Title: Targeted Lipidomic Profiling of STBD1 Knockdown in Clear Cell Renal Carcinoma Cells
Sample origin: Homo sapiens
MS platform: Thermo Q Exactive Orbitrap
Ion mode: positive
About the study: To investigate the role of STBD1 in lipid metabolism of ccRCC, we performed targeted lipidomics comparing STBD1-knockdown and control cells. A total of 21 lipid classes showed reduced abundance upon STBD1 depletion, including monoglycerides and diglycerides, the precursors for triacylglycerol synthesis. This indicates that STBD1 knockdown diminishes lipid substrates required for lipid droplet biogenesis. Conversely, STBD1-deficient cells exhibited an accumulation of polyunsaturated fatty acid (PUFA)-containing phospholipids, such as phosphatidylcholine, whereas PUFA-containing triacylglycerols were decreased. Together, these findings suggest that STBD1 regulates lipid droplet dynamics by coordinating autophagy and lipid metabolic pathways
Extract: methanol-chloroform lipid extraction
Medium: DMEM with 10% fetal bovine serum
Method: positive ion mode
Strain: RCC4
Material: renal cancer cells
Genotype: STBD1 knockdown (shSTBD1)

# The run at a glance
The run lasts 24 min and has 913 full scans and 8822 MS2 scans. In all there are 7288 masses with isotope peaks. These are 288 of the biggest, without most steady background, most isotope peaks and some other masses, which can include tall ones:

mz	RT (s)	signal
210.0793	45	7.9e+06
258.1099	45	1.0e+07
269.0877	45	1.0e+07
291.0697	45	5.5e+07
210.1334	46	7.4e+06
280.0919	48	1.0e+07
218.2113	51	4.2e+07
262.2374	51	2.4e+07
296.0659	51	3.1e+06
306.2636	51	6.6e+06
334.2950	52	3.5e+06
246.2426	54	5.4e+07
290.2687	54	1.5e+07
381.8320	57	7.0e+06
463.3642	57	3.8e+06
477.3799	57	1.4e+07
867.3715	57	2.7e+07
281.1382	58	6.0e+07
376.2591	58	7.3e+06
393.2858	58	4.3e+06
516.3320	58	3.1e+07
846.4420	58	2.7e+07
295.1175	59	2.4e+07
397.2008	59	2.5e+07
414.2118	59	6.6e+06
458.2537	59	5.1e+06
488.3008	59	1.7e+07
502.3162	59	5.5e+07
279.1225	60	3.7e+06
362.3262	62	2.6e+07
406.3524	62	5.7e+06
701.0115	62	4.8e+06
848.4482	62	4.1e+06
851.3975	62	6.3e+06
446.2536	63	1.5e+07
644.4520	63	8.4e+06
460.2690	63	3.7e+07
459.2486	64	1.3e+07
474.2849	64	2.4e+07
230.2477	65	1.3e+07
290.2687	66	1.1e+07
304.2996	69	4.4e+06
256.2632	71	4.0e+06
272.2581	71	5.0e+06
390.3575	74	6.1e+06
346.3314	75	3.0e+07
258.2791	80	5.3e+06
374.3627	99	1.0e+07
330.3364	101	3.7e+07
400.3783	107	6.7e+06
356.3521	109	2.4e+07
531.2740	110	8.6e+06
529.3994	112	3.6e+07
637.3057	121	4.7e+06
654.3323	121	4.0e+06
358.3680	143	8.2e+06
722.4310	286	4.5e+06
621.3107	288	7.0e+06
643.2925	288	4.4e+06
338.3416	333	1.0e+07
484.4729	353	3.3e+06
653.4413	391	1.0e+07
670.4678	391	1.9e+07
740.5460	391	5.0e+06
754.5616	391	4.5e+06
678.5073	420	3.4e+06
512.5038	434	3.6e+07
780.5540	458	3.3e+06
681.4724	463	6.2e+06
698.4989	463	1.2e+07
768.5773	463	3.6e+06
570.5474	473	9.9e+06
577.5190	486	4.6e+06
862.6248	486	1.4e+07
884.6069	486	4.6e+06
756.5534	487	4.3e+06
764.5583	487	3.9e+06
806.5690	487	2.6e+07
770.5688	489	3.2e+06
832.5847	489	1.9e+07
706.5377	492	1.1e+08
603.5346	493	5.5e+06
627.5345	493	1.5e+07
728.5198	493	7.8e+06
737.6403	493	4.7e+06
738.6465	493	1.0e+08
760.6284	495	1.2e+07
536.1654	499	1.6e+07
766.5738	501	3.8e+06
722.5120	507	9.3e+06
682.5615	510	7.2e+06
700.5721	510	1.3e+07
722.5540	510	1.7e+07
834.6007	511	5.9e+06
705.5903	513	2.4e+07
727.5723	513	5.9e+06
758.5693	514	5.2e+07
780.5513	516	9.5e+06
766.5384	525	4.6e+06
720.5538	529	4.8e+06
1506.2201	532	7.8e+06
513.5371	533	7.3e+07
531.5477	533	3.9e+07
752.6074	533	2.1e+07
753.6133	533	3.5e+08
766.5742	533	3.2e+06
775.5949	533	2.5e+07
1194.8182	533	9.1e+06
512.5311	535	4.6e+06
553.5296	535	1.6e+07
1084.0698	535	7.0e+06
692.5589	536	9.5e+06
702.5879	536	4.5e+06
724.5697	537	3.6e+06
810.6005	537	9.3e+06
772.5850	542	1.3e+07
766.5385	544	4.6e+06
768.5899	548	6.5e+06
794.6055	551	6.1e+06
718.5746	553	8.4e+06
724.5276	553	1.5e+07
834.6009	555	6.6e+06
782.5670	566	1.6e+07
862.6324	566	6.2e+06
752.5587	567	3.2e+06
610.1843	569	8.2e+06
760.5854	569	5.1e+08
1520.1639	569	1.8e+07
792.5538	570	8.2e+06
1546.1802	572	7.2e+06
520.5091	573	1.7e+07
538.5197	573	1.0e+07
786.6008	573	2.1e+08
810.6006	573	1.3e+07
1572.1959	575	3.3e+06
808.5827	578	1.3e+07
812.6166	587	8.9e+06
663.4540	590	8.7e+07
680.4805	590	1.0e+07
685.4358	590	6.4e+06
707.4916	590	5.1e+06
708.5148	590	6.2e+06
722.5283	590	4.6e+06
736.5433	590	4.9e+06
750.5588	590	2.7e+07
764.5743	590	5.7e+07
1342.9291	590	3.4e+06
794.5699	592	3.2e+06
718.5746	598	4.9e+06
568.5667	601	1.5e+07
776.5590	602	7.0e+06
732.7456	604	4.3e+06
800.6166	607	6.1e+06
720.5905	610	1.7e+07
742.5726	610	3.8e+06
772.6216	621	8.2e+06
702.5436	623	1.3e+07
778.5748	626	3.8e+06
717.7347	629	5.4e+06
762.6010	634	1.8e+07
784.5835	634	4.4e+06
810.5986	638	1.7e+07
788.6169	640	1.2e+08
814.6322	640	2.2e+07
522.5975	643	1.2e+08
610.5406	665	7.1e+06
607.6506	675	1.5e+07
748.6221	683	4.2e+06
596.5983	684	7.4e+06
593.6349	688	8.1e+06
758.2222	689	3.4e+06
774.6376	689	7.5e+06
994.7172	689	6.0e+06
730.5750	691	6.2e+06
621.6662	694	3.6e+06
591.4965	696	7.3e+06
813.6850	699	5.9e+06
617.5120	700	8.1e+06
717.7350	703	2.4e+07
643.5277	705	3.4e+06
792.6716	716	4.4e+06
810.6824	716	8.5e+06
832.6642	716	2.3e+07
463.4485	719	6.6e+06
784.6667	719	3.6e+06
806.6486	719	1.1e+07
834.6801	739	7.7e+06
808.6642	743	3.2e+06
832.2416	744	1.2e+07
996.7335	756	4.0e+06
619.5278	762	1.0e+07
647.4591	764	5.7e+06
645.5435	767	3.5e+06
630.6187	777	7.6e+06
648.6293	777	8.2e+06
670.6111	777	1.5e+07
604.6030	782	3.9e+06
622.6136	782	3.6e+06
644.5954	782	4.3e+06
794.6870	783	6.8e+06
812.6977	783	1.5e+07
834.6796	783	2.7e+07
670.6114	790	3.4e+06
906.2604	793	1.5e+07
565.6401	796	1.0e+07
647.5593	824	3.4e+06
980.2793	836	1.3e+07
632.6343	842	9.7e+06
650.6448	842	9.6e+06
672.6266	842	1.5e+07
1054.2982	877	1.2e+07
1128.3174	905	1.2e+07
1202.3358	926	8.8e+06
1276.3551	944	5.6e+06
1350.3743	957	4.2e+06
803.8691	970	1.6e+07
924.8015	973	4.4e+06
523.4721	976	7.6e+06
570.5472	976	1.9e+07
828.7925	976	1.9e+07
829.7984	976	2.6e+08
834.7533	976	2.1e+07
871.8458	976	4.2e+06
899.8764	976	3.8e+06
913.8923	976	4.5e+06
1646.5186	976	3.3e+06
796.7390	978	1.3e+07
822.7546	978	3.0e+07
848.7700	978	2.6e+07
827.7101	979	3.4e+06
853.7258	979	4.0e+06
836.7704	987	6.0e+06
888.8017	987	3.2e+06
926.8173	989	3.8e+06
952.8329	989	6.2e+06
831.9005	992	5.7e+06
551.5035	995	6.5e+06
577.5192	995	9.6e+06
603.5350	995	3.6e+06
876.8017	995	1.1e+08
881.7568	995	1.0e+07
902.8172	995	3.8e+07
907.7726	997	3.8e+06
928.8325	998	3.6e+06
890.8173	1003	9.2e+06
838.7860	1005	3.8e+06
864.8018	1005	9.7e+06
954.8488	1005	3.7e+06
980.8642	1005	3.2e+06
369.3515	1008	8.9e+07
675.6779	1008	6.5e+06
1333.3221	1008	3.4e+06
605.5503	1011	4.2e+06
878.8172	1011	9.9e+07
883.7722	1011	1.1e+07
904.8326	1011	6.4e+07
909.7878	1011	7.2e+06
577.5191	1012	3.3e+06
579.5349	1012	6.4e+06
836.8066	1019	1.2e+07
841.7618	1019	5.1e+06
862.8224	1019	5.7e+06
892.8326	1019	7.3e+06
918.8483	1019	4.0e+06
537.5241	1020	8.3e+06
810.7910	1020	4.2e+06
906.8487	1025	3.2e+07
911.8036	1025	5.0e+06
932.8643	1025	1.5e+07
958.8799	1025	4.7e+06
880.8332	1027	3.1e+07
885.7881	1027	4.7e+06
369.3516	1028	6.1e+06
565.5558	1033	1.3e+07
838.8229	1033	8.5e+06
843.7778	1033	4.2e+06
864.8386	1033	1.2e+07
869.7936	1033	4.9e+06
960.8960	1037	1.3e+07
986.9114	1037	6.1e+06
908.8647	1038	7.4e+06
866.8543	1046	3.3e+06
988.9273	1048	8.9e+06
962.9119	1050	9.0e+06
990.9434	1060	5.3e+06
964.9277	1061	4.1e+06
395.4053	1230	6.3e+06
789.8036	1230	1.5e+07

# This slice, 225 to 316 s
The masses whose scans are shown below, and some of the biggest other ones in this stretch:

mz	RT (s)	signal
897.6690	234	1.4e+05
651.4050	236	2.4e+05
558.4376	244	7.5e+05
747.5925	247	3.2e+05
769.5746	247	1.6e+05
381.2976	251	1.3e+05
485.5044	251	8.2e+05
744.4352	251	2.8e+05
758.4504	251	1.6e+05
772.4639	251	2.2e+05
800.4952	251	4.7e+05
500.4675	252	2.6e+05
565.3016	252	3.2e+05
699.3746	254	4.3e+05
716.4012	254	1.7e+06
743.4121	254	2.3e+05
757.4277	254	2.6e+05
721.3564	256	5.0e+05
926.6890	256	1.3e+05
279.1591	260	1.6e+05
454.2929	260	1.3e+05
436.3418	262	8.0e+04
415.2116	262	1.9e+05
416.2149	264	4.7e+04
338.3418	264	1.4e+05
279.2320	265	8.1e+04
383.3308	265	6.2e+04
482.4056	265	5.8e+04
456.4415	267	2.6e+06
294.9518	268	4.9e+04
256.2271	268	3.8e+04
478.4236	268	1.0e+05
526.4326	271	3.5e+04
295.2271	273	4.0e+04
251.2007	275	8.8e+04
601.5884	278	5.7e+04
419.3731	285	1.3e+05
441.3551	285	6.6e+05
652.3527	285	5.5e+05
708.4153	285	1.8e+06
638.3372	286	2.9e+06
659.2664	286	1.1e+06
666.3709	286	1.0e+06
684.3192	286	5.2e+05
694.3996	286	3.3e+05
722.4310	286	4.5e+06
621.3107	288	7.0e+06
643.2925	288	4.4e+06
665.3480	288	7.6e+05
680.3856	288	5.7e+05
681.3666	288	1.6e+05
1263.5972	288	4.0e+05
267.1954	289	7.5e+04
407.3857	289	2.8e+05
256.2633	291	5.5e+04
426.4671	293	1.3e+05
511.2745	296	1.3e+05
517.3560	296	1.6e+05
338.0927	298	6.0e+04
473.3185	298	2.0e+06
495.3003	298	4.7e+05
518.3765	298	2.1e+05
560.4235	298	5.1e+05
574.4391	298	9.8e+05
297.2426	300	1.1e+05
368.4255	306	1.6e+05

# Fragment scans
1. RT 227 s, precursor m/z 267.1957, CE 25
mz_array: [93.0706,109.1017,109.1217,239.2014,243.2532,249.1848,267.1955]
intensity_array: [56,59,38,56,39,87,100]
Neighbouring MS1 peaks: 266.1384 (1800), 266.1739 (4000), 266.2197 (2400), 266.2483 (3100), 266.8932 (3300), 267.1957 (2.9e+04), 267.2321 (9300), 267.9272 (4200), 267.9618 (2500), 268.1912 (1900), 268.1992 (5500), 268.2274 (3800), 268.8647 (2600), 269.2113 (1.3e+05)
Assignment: Ion formula C16H27O3+; adduct and structure open. (p = 0.90).
Annotated peaks: m/z 93.0706 C7H9+; m/z 109.1017 C8H13+; m/z 239.2014 C15H27O2+ (CO lost); m/z 267.1955 C16H27O3+ (precursor)
Ranked candidates: 0.09 Asperic acid, CC(=CC(C)CC(C)C(=O)O)C1CCC(C)(C(C)O)O1 as [M+H-H2O]+; 0.04 3,3-diethyl-4-oct-1-enyloxolane-2,5-dione, CCCCCCC=CC1C(=O)OC(=O)C1(CC)CC as [M+H]+; 0.87 not listed

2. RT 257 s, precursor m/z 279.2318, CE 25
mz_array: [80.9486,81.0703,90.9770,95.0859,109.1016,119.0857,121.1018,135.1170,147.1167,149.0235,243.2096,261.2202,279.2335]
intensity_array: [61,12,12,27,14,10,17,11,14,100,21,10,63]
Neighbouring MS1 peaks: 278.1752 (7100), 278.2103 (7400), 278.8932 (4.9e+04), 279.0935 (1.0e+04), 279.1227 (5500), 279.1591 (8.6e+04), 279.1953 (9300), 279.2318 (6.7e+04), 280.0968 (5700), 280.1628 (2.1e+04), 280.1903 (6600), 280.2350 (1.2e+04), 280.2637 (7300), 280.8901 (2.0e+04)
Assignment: Ion formula C18H31O2+; adduct and structure open. A better scan would help confirm this. The spectrum may be mixed.

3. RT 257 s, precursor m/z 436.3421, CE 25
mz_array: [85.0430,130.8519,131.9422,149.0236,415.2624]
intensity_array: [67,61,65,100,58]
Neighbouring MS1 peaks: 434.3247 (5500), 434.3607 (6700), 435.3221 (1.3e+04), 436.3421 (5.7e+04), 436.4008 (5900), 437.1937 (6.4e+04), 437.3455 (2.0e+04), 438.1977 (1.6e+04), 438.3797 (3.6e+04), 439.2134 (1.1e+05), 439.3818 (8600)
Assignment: Ion formula probably C26H46NO4+. Some main peaks are unassigned, so the spectrum may be mixed.

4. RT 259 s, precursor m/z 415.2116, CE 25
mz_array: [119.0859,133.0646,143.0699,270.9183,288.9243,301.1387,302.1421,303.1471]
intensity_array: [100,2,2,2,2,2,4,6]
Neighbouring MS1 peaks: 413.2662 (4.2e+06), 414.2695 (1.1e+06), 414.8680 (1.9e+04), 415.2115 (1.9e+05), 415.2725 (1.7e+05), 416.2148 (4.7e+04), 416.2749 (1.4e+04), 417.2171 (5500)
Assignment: Ion formula probably C24H31O6+. (p = 0.86).
Annotated peaks: m/z 119.0859 C9H11+
Ranked candidates: 0.30 Schizandrin, COc1cc2c(c(OC)c1OC)-c1c(cc(OC)c(OC)c1OC)CC(C)(O)C(C)C2 as [M+H-H2O]+; 0.03 CCc1ccc(C2OC3COC(c4ccc(CC)cc4)OC3C(C(O)CO)O2)cc1 as [M+H]+; 0.67 not listed

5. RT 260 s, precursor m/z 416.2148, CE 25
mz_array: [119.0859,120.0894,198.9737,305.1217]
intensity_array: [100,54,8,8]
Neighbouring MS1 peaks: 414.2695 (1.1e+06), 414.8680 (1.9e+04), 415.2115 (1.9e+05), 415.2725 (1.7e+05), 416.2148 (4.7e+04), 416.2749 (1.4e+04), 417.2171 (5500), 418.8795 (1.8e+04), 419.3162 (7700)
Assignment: Ion formula probably C24H31O6+. What was isolated is the M+1 isotope of that ion. (p = 0.84)

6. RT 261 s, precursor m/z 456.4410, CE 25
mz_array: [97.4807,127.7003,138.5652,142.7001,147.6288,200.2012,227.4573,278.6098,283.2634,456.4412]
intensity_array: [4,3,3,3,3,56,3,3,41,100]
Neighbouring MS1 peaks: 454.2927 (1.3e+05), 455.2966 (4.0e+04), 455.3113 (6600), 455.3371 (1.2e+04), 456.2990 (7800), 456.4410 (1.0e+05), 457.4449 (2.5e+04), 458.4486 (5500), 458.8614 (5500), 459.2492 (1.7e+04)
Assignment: Ion formula C28H58NO3+; adduct and structure open. (p = 0.98).
Annotated peaks: m/z 200.2012 C12H26NO+; m/z 456.4412 C28H58NO3+ (precursor)

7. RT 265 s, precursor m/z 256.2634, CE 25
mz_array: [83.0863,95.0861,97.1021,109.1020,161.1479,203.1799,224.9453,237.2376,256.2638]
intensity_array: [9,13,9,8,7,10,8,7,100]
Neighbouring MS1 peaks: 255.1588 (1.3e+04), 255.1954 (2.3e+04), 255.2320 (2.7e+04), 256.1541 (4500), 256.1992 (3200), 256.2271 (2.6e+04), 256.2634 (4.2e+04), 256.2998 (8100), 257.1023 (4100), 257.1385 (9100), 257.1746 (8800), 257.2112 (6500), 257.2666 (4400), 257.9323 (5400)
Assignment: Ion formula C16H34NO+; adduct and structure open. (p = 0.98).
Annotated peaks: m/z 83.0863 C6H11+; m/z 95.0861 C7H11+; m/z 97.1021 C7H13+; m/z 109.1020 C8H13+; m/z 256.2638 C16H34NO+ (precursor)

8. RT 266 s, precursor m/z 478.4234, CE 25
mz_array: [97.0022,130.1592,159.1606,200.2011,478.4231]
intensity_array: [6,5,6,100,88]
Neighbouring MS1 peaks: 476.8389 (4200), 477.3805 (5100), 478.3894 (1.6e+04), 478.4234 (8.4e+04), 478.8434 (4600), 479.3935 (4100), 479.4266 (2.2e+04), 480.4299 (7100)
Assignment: Ion formula C28H57NNaO3+; adduct and structure open. Another ion of the same compound would help confirm this. (p = 0.93).
Annotated peaks: m/z 130.1592 C8H20N+; m/z 200.2011 C12H26NO+; m/z 478.4231 C28H57NNaO3+ (precursor)

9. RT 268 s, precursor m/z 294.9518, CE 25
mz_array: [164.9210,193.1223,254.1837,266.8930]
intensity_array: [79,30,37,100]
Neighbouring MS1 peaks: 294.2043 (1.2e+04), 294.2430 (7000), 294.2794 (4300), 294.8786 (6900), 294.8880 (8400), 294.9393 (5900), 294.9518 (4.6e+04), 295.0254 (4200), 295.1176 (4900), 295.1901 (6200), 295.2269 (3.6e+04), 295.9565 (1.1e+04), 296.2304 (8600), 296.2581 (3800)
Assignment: Reads as inorganic or metal-containing ion. (p = 0.65) The spectrum may be mixed.

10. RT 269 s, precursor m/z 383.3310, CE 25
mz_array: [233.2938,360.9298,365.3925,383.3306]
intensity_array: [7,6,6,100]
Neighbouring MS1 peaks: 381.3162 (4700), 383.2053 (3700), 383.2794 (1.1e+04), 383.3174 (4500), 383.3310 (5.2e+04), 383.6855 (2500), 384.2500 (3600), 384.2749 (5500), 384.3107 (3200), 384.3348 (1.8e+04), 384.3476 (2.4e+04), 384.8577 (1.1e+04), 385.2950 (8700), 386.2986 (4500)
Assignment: Ion formula probably C27H43O+. A better scan would help confirm this.

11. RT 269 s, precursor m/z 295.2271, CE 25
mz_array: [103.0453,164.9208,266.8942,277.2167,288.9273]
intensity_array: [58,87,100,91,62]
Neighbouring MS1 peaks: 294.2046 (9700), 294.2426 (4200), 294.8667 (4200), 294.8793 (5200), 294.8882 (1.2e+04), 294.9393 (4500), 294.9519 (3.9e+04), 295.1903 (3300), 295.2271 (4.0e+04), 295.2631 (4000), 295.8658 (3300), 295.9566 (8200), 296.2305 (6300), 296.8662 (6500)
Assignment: Ion formula probably C18H31O3+. Some main peaks are unassigned, so the spectrum may be mixed. The spectrum may be mixed.

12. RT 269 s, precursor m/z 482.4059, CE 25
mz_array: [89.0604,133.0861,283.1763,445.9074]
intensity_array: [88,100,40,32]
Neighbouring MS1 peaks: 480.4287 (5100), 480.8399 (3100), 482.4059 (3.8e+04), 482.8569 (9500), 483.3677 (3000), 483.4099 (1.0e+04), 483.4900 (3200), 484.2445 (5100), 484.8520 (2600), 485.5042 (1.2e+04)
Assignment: Ion C25H56NO7+, likely [M+NH4]+ of C25H52O7; structure open. (p = 0.92). Likely class: Organooxygen compounds. A better scan would help confirm this.
Annotated peaks: m/z 283.1763 C12H27O7+

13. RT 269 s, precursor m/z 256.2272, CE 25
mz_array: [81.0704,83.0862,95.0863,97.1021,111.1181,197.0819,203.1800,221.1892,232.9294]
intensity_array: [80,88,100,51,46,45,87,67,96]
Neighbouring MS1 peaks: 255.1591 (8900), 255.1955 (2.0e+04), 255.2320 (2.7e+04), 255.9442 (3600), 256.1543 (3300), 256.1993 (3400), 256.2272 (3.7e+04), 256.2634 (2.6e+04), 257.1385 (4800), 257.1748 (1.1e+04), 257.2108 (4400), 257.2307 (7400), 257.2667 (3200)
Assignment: Ion formula C15H30NO2+; adduct and structure open. (p = 0.99).
Annotated peaks: m/z 81.0704 C6H9+; m/z 83.0862 C6H11+; m/z 95.0863 C7H11+; m/z 97.1021 C7H13+; m/z 111.1181 C8H15+; m/z 203.1800 C15H23+ (2 H2O + NH3 lost)

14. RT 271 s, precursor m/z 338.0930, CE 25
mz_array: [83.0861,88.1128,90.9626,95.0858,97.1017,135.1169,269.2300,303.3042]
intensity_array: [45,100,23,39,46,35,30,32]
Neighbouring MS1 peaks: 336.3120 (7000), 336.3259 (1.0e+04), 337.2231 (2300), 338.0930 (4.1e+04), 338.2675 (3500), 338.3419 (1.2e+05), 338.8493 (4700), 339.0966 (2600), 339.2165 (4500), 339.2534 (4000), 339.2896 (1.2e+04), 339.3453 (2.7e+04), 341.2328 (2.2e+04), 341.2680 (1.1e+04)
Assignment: Tentative formulas, best first: C16H15F3N3S+ 0.91. The first would be C16H14F3N3S as [M+H]+. Assuming C16H15F3N3S+: fragment formulas: 135.1169 C10H15+, 97.1017 C7H13+, 95.0858 C7H11+, 83.0861 C6H11+. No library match. The spectrum may be mixed.

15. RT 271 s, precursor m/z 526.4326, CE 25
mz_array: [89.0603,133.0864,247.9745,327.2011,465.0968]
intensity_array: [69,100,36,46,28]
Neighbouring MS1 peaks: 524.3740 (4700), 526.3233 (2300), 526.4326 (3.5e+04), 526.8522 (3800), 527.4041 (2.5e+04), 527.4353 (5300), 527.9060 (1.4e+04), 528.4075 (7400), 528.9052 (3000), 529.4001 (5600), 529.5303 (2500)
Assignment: Ion formula probably C27H60NO8+. A better scan would help confirm this. (p = 0.73)

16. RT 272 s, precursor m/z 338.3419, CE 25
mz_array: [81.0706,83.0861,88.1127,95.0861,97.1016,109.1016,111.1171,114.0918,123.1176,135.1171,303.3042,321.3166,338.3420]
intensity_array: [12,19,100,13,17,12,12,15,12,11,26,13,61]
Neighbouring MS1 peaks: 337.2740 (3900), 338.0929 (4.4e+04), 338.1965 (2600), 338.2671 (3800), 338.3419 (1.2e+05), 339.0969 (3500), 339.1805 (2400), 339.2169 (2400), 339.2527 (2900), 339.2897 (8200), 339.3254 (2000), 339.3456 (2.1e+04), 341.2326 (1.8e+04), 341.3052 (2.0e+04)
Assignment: Probably FA 22:1 amide, C22H43NO, as [M+H]+. (p = 0.83).
Annotated peaks: m/z 81.0706 C6H9+; m/z 83.0861 C6H11+; m/z 88.1127 C5H14N+; m/z 95.0861 C7H11+; m/z 97.1016 C7H13+; m/z 109.1016 C8H13+; m/z 111.1171 C8H15+; m/z 114.0918 C6H12NO+; m/z 123.1176 C9H15+; m/z 135.1171 C10H15+; m/z 321.3166 C22H41O+ (NH3 lost); m/z 338.3420 C22H44NO+ (precursor)

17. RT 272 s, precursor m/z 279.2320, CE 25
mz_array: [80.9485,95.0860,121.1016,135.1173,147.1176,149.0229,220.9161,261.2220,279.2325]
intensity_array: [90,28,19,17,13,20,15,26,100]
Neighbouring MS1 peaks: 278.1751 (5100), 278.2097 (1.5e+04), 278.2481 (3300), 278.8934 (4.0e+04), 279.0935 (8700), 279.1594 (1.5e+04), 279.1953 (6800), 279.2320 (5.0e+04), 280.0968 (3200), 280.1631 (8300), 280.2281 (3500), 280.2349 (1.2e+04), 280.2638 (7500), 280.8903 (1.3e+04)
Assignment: Ion formula C18H31O2+; adduct and structure open. The spectrum may be mixed.

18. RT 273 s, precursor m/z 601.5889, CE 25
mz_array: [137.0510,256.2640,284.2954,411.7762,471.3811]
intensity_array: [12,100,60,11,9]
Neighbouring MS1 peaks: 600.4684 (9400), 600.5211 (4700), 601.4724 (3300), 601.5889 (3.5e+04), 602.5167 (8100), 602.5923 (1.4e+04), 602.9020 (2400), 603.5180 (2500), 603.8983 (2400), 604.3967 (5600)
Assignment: Tentative formulas, best first: C36H77N2O4+ 0.51. Assuming C36H77N2O4+: peaks explained: 284.2954 C18H38NO+, 256.2640 C16H34NO+. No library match.

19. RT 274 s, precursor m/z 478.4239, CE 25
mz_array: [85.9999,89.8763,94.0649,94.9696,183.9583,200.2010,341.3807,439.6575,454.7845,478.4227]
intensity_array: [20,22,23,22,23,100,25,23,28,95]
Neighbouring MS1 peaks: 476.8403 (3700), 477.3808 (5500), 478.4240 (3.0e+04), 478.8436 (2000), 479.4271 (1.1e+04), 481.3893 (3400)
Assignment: Ion formula probably C28H57NNaO3+. Another ion of the same compound would help confirm this.

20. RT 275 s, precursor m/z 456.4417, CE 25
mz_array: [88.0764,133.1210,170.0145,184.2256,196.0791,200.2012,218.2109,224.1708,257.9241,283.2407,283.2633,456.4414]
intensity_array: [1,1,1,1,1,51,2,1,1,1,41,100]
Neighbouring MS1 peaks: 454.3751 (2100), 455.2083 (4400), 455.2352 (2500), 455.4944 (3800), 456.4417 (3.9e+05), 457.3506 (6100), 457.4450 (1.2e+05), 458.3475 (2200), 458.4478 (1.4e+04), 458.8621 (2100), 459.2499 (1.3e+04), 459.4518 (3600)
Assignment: Ion formula probably C28H58NO3+. A better scan would help confirm this. (p = 0.83).
Annotated peaks: m/z 200.2012 C12H26NO+; m/z 456.4414 C28H58NO3+ (precursor)

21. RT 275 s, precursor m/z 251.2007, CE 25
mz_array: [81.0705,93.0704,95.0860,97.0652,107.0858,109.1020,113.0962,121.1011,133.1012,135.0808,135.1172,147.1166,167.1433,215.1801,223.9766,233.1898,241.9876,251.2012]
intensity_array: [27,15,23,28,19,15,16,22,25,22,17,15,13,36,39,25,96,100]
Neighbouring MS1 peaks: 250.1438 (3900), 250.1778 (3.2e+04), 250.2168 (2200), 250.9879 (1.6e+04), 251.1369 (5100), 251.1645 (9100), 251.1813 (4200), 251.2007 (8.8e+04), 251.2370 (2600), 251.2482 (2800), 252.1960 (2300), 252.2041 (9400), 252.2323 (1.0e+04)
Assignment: Ion formula C16H27O2+; adduct and structure open. (p = 0.91).
Annotated peaks: m/z 81.0705 C6H9+; m/z 93.0704 C7H9+; m/z 95.0860 C7H11+; m/z 97.0652 C6H9O+; m/z 107.0858 C8H11+; m/z 109.1020 C8H13+; m/z 113.0962 C7H13O+; m/z 121.1011 C9H13+; m/z 133.1012 C10H13+; m/z 135.0808 C9H11O+; m/z 135.1172 C10H15+; m/z 147.1166 C11H15+; m/z 167.1433 C11H19O+ (C5H8O lost); m/z 215.1801 C16H23+ (2 H2O lost); m/z 251.2012 C16H27O2+ (precursor)

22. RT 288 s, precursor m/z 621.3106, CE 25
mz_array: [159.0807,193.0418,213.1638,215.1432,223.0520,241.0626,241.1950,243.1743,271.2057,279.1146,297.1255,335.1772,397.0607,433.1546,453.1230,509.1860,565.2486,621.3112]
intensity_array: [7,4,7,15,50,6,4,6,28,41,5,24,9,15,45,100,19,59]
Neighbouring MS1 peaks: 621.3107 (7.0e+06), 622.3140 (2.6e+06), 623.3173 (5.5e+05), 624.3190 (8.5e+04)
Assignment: Ion C33H51O7P2+, likely [M+H]+ of C33H50O7P2; structure open. (p = 0.96). Likely class: Benzene and substituted derivatives.
Annotated peaks: m/z 159.0807 C11H11O+; m/z 213.1638 C16H21+; m/z 215.1432 C15H19O+; m/z 223.0520 C11H12O3P+; m/z 241.0626 C11H14O4P+; m/z 297.1255 C15H22O4P+; m/z 335.1772 C12H33O6P2+; m/z 397.0607 C17H19O7P2+; m/z 433.1546 C19H31O7P2+; m/z 509.1860 C25H35O7P2+; m/z 621.3112 C33H51O7P2+ (precursor)

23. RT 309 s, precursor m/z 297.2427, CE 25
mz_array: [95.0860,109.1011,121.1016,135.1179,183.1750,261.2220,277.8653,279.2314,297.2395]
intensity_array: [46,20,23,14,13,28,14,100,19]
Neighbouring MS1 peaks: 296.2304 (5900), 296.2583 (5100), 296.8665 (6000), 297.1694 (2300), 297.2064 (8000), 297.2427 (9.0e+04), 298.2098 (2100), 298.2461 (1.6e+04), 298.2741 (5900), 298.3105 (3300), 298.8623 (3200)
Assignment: Ion formula C18H33O3+; adduct and structure open. (p = 1.00).
Annotated peaks: m/z 95.0860 C7H11+; m/z 109.1011 C8H13+; m/z 121.1016 C9H13+; m/z 135.1179 C10H15+; m/z 183.1750 C12H23O+; m/z 261.2220 C18H29O+ (2 H2O lost)

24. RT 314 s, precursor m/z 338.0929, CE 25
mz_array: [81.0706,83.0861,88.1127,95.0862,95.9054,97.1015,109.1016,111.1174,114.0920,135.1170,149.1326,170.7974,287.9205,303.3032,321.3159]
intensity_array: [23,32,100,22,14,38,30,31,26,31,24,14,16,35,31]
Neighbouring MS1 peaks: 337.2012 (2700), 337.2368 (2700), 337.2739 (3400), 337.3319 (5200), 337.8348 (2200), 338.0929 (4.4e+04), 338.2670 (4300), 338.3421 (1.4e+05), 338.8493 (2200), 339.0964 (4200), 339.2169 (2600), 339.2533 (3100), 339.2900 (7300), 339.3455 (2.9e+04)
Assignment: By mass alone: 135.1170 C10H15+, 114.0920 C6H12NO+, 111.1174 C8H15+, 109.1016 C8H13+, 97.1015 C7H13+, 95.0862 C7H11+, 88.1127 C5H14N+, 83.0861 C6H11+, 81.0706 C6H9+. No formula scored well. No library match. The spectrum may be mixed.

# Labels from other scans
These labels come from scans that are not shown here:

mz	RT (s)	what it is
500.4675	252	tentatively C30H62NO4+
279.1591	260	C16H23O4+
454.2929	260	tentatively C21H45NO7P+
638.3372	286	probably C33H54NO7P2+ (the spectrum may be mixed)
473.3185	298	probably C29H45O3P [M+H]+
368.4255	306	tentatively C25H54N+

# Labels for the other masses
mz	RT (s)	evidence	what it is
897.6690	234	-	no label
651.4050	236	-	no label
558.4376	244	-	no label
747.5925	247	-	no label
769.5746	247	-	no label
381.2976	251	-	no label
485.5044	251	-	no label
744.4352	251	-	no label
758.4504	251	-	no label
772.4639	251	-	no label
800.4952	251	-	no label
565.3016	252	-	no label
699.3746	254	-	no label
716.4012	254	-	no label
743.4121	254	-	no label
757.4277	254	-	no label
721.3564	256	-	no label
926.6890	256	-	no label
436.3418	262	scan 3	tentatively C26H46NO4+ (the spectrum may be mixed)
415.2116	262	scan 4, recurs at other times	tentatively C24H31O6+ (perhaps background, or a peak's tail)
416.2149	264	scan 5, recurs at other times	perhaps an isotope peak of C24H31O6+ (perhaps background, or a peak's tail)
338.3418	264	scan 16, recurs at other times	likely FA 22:1 amide, C22H43NO [M+H]+, usually a lab contaminant (perhaps background, or a peak's tail)
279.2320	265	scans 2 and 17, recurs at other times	probably C18H31O2+ (the spectrum may be mixed) (perhaps background, or a peak's tail)
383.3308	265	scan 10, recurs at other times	tentatively C27H43O+ (perhaps background, or a peak's tail)
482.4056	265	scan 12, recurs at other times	probably C25H52O7 [M+NH4]+ (perhaps background, or a peak's tail)
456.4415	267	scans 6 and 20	C28H58NO3+
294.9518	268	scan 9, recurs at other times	probably an inorganic or metal-containing ion (perhaps background, or a peak's tail)
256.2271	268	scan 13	C15H30NO2+
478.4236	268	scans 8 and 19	probably C28H57NNaO3+
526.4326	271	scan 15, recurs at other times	tentatively C27H60NO8+ (perhaps background, or a peak's tail)
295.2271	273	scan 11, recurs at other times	tentatively C18H31O3+ (the spectrum may be mixed) (perhaps background, or a peak's tail)
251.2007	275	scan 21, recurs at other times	C16H27O2+ (perhaps background, or a peak's tail)
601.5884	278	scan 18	no label
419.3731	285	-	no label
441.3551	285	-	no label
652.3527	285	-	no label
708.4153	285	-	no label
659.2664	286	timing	probably [M+K]+ of the molecule that gives 621.3107 (C33H50O7P2)
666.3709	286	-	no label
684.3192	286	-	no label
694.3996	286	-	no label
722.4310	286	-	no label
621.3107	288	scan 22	probably C33H50O7P2 [M+H]+
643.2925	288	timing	probably [M+Na]+ of the molecule that gives 621.3107 (C33H50O7P2)
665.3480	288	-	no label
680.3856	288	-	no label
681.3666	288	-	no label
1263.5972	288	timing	probably [2M+Na]+ of the molecule that gives 621.3107 (C33H50O7P2)
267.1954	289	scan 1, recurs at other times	C16H27O3+ (perhaps background, or a peak's tail)
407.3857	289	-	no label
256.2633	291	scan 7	C16H34NO+
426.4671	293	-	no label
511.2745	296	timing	probably [M+K]+ of the molecule that gives 473.3185 (C29H45O3P)
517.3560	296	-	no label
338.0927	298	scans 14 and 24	no label
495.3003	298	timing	probably [M+Na]+ of the molecule that gives 473.3185 (C29H45O3P)
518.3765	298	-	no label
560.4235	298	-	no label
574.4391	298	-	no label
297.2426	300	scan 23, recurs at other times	C18H33O3+ (perhaps background, or a peak's tail)

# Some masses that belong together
- At 288 s, 4 masses probably come from one molecule, C33H50O7P2: 621.3107 [M+H]+, 643.2925 [M+Na]+, 659.2664 [M+K]+ and 1263.5972 [2M+Na]+.
- At 298 s, 3 masses probably come from one molecule, C29H45O3P: 473.3185 [M+H]+, 495.3003 [M+Na]+ and 511.2745 [M+K]+.